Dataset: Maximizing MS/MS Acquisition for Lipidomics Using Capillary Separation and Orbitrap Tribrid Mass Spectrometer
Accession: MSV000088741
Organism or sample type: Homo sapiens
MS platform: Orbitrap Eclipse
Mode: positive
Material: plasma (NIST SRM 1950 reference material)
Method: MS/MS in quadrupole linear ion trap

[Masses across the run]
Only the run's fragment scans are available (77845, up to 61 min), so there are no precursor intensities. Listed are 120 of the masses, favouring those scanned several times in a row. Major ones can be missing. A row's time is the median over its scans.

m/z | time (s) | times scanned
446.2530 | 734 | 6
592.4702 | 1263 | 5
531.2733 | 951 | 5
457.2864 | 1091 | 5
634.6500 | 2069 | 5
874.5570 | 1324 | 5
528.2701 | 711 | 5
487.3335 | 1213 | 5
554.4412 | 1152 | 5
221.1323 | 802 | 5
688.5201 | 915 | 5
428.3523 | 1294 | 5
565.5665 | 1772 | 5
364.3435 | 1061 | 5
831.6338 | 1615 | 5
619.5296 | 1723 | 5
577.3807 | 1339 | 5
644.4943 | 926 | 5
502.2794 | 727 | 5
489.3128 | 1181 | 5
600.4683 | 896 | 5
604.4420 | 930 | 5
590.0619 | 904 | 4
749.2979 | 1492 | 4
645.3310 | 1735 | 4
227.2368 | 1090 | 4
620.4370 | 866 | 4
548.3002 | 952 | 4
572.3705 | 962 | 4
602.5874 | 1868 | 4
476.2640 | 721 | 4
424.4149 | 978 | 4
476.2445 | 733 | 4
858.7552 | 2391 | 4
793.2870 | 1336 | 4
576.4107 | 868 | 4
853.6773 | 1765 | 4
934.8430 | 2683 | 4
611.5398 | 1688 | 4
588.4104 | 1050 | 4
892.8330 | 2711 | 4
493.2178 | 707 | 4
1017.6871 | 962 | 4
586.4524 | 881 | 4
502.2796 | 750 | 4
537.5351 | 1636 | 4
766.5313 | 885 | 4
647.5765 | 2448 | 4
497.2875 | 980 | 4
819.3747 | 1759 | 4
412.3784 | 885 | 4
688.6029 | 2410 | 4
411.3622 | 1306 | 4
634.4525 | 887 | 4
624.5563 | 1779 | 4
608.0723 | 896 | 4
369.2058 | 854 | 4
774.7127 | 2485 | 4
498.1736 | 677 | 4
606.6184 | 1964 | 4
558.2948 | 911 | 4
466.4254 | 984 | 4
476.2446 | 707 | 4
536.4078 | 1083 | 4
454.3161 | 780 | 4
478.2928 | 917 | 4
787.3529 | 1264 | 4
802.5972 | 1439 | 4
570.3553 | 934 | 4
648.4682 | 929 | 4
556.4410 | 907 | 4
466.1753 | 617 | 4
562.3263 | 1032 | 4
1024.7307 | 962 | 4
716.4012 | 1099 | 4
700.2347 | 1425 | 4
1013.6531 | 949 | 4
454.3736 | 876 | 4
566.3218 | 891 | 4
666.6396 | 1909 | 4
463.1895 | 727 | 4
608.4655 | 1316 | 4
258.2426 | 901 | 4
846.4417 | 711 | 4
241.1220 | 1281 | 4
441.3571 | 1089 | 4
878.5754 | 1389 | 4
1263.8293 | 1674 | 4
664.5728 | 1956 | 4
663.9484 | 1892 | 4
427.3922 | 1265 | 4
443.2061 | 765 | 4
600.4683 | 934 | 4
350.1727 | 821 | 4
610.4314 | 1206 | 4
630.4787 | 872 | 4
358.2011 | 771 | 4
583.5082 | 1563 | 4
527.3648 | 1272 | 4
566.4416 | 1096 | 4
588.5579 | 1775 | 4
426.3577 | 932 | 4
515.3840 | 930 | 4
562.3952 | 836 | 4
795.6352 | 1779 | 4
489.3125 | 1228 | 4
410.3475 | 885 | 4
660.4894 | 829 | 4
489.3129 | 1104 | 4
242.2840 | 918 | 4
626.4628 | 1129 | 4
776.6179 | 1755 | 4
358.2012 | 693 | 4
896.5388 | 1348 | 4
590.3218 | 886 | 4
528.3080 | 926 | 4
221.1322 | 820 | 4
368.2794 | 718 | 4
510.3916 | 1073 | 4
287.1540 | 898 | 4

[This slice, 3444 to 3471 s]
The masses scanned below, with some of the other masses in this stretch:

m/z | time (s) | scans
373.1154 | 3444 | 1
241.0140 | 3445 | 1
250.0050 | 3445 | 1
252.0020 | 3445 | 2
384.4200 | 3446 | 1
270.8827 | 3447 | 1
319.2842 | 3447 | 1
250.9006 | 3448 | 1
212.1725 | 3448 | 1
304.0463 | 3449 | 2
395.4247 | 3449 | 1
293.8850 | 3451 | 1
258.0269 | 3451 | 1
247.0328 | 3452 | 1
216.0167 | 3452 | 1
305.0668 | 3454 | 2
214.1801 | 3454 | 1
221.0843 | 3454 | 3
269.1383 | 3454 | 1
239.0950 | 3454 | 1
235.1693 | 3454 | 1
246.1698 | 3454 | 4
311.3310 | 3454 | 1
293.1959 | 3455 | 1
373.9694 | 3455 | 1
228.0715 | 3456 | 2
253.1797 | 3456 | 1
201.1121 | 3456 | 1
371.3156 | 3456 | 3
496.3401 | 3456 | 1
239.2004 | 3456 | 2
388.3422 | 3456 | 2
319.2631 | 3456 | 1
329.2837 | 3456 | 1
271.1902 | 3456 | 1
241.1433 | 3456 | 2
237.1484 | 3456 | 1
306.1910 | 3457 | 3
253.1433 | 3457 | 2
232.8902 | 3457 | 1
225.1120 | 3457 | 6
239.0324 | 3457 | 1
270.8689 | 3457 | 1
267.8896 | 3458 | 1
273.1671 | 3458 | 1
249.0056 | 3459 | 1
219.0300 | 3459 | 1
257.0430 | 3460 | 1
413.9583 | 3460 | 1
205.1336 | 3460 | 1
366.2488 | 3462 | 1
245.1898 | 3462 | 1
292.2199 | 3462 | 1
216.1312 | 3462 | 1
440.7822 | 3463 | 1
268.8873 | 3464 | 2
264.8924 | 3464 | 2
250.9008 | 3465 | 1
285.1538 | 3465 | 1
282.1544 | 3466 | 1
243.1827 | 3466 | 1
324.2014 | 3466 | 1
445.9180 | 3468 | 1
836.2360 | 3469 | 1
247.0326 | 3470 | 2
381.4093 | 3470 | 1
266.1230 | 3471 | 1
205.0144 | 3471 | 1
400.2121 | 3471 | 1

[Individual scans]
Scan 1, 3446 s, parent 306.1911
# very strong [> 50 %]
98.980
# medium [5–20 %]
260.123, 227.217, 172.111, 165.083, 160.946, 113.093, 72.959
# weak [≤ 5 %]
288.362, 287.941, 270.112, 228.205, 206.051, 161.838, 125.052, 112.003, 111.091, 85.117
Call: Best ion formula, uncertain: C14H28NO6+. This scan alone may not settle the call. Some main peaks are unassigned, so the spectrum may be mixed.

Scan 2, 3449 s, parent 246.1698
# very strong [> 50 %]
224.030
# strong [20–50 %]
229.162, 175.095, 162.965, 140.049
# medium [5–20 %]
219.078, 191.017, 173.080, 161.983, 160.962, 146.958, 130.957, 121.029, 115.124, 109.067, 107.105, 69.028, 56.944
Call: Best ion formula, uncertain: C12H24NO4+. Some main peaks are unassigned, so the spectrum may be mixed.

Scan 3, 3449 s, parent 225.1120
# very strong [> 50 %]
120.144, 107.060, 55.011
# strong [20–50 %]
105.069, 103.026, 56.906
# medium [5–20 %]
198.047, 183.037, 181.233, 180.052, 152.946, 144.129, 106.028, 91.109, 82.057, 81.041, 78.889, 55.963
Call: The ion is C12H17O4+. This scan alone may not settle the call. Some main peaks are unassigned, so the spectrum may be mixed.

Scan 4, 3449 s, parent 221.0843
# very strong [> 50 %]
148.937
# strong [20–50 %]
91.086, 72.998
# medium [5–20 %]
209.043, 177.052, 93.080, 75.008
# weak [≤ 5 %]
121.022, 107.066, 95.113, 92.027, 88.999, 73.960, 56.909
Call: No formula scored well. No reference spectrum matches.

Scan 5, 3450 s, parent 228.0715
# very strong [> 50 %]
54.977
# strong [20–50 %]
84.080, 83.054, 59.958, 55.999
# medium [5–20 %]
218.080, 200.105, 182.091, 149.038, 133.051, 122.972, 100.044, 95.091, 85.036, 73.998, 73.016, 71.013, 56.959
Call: No formula scored well. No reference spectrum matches.

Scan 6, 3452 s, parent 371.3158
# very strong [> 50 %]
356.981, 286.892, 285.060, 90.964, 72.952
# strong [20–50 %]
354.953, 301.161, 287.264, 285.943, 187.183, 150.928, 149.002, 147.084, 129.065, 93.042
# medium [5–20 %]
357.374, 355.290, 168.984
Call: Best ion formula, uncertain: C22H43O4+. This ion alone may not settle the call. Some main peaks are unassigned, so the spectrum may be mixed.

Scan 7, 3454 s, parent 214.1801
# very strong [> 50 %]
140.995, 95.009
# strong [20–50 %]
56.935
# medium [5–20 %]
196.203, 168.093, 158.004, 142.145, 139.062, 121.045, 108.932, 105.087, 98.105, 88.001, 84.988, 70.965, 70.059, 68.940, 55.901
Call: Best ion formula, uncertain: C12H24NO2+. Some main peaks are unassigned, so the spectrum may be mixed.

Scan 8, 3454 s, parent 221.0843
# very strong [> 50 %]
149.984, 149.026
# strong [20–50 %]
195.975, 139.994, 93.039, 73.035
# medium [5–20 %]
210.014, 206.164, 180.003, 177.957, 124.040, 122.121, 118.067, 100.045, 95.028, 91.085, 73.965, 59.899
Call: No formula scored well. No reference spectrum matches.

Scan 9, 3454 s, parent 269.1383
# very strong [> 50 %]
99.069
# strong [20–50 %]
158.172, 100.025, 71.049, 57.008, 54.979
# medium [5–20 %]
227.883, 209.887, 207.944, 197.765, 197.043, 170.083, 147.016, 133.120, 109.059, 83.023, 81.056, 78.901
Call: Best ion formula, uncertain: C14H21O5+. This ion alone may not settle the call. Some main peaks are unassigned, so the spectrum may be mixed.

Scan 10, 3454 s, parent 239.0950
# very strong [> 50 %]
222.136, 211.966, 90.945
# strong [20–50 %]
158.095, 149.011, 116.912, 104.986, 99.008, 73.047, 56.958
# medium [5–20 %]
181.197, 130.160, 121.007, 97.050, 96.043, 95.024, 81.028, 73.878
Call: No formula scored well. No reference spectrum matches.

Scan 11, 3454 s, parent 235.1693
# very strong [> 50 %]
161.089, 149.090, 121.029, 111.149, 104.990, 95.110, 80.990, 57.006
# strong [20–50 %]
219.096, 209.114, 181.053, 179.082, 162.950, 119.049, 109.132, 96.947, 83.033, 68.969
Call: Best ion formula, uncertain: C15H23O2+. Some main peaks are unassigned, so the spectrum may be mixed.

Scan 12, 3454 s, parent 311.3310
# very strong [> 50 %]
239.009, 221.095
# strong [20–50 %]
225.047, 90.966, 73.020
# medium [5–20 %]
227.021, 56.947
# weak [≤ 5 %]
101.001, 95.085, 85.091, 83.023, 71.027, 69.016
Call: Likely siloxane background ion. This scan alone may not settle the call.

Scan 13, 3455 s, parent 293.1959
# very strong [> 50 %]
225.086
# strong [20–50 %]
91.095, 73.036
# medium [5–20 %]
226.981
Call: Best ion formula, uncertain: C14H29O6+. Some main peaks are unassigned, so the spectrum may be mixed.

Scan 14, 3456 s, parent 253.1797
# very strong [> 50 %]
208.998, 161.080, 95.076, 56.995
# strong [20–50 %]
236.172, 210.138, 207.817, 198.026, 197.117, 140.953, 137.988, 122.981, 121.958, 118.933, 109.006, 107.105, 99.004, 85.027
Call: Best ion formula, uncertain: C15H25O3+. This scan alone may not settle the call. Some main peaks are unassigned, so the spectrum may be mixed.

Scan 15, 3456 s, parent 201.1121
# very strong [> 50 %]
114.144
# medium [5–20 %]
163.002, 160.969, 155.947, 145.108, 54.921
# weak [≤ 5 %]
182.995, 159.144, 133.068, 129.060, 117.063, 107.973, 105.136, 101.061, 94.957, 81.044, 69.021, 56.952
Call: Best ion formula, uncertain: C10H17O4+. This ion alone may not settle the call. Some main peaks are unassigned, so the spectrum may be mixed.

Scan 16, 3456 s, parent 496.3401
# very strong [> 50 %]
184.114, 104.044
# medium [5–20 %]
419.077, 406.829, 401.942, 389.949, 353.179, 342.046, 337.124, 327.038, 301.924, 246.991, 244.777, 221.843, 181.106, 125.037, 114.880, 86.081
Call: Best ion formula, uncertain: C24H51NO7P+. This scan alone may not settle the call. Some main peaks are unassigned, so the spectrum may be mixed.

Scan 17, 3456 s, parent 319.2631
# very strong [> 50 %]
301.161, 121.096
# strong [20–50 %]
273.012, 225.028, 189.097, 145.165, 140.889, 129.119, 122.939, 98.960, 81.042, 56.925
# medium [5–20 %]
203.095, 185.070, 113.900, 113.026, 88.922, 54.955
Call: Best ion formula, uncertain: C21H35O2+. Some main peaks are unassigned, so the spectrum may be mixed.

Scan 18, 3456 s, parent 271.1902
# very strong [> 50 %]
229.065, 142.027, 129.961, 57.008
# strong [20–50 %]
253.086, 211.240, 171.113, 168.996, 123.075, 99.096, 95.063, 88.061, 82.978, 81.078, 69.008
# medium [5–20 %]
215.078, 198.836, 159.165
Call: No formula scored well. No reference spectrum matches.

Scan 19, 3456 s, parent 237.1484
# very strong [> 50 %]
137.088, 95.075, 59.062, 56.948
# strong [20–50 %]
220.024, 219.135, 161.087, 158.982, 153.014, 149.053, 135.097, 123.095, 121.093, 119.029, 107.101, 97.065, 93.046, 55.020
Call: Best ion formula, uncertain: C14H21O3+. Some main peaks are unassigned, so the spectrum may be mixed.

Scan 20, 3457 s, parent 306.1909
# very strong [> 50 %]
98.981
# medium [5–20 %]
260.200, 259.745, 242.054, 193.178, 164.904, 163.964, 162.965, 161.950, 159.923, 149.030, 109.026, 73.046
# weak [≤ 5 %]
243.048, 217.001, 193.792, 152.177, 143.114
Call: Best ion formula, uncertain: C14H28NO6+. This scan alone may not settle the call. Some main peaks are unassigned, so the spectrum may be mixed.

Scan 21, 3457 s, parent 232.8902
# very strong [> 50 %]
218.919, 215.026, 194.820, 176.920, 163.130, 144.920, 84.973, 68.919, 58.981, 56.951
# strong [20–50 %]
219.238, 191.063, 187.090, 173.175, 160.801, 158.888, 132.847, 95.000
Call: No formula scored well. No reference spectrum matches.

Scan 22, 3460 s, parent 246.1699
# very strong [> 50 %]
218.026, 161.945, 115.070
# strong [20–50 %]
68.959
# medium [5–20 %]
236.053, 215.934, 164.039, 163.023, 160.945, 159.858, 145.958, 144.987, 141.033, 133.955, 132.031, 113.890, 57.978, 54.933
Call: Best ion formula, uncertain: C12H24NO4+. Some main peaks are unassigned, so the spectrum may be mixed.

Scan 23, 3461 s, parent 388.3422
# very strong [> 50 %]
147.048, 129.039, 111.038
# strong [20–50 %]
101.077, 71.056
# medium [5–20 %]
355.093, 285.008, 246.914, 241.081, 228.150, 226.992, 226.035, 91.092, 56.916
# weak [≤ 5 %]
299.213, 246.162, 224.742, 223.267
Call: Best ion formula, uncertain: C22H46NO4+. This scan alone may not settle the call. Some main peaks are unassigned, so the spectrum may be mixed.

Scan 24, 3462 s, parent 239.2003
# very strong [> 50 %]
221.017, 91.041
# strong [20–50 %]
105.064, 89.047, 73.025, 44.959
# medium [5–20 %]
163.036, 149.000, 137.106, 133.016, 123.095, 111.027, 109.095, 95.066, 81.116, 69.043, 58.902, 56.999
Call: Best ion formula, uncertain: C15H27O2+. This scan alone may not settle the call. Some main peaks are unassigned, so the spectrum may be mixed.

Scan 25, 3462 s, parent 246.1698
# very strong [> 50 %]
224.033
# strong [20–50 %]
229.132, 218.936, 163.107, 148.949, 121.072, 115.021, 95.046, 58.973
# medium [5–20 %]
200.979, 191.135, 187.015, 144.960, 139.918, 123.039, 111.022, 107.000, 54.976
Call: Best ion formula, uncertain: C12H24NO4+. Some main peaks are unassigned, so the spectrum may be mixed.

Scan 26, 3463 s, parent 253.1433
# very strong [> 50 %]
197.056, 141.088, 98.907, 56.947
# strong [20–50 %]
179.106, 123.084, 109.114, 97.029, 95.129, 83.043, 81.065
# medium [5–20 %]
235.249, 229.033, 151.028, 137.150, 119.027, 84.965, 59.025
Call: Best ion formula, uncertain: C14H21O4+. Some main peaks are unassigned, so the spectrum may be mixed.

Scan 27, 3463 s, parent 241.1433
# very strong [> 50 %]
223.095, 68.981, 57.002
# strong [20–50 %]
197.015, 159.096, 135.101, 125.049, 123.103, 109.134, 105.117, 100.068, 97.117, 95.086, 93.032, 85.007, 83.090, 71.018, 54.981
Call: Losses from the precursor: C6H10O4 to 95.086. No formula scored well. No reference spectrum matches.

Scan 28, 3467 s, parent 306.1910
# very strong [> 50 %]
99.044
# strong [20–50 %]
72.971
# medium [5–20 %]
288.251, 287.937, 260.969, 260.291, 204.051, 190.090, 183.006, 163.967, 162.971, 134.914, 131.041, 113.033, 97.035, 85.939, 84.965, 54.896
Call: Best ion formula, uncertain: C14H28NO6+.
Assigned peaks: 99.044 C5H7O2+

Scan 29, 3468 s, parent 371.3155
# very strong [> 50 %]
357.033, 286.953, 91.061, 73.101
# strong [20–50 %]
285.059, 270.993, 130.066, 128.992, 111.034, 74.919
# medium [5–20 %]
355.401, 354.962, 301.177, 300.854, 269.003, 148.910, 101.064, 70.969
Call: Best ion formula, uncertain: C22H43O4+. Some main peaks are unassigned, so the spectrum may be mixed.

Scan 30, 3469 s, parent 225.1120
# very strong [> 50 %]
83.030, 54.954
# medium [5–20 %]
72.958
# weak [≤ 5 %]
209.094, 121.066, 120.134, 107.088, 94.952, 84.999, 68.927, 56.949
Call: The ion is C12H17O4+. This scan alone may not settle the call. Some main peaks are unassigned, so the spectrum may be mixed.

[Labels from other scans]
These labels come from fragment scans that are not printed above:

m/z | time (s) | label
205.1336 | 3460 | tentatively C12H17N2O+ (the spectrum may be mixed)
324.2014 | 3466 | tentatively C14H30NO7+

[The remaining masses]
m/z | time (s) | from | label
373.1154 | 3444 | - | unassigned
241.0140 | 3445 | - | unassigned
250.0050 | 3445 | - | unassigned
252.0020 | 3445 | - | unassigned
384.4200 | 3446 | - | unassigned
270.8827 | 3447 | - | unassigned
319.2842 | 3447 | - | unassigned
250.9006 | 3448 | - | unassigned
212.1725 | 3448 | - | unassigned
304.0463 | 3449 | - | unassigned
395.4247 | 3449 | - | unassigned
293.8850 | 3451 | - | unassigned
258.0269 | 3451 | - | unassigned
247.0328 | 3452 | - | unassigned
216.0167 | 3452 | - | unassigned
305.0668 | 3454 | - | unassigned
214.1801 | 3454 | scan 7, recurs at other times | tentatively C12H24NO2+ (the spectrum may be mixed) (perhaps background, or a peak's tail)
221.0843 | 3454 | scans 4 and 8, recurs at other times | unassigned (perhaps background, or a peak's tail)
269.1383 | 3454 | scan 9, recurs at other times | tentatively C14H21O5+ (the spectrum may be mixed) (perhaps background, or a peak's tail)
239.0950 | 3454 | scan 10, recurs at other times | unassigned (perhaps background, or a peak's tail)
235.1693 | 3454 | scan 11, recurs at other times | tentatively C15H23O2+ (the spectrum may be mixed) (perhaps background, or a peak's tail)
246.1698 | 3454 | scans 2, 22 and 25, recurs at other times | tentatively C12H24NO4+ (the spectrum may be mixed) (perhaps background, or a peak's tail)
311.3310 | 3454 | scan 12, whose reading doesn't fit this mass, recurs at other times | unassigned (perhaps background, or a peak's tail)
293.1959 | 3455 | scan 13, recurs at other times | tentatively C14H29O6+ (the spectrum may be mixed) (perhaps background, or a peak's tail)
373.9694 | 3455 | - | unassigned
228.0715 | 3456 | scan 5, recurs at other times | unassigned (perhaps background, or a peak's tail)
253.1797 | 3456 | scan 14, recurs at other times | tentatively C15H25O3+ (the spectrum may be mixed) (perhaps background, or a peak's tail)
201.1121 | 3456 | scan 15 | tentatively C10H17O4+ (the spectrum may be mixed)
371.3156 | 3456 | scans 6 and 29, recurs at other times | tentatively C22H43O4+ (the spectrum may be mixed) (perhaps background, or a peak's tail)
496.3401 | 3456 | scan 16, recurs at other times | tentatively C24H51NO7P+ (the spectrum may be mixed) (perhaps background, or a peak's tail)
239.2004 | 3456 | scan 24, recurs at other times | tentatively C15H27O2+ (the spectrum may be mixed) (perhaps background, or a peak's tail)
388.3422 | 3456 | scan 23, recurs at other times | tentatively C22H46NO4+ (the spectrum may be mixed) (perhaps background, or a peak's tail)
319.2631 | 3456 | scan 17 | tentatively C21H35O2+ (the spectrum may be mixed)
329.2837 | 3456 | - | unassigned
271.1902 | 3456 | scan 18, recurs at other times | unassigned (perhaps background, or a peak's tail)
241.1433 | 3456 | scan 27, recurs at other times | unassigned (perhaps background, or a peak's tail)
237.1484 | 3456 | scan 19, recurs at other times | tentatively C14H21O3+ (the spectrum may be mixed) (perhaps background, or a peak's tail)
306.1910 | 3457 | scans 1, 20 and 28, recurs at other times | tentatively C14H28NO6+ (the spectrum may be mixed) (perhaps background, or a peak's tail)
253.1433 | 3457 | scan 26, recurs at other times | tentatively C14H21O4+ (the spectrum may be mixed) (perhaps background, or a peak's tail)
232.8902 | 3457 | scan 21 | unassigned
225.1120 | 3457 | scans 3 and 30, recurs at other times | probably C12H17O4+ (the spectrum may be mixed) (perhaps background, or a peak's tail)
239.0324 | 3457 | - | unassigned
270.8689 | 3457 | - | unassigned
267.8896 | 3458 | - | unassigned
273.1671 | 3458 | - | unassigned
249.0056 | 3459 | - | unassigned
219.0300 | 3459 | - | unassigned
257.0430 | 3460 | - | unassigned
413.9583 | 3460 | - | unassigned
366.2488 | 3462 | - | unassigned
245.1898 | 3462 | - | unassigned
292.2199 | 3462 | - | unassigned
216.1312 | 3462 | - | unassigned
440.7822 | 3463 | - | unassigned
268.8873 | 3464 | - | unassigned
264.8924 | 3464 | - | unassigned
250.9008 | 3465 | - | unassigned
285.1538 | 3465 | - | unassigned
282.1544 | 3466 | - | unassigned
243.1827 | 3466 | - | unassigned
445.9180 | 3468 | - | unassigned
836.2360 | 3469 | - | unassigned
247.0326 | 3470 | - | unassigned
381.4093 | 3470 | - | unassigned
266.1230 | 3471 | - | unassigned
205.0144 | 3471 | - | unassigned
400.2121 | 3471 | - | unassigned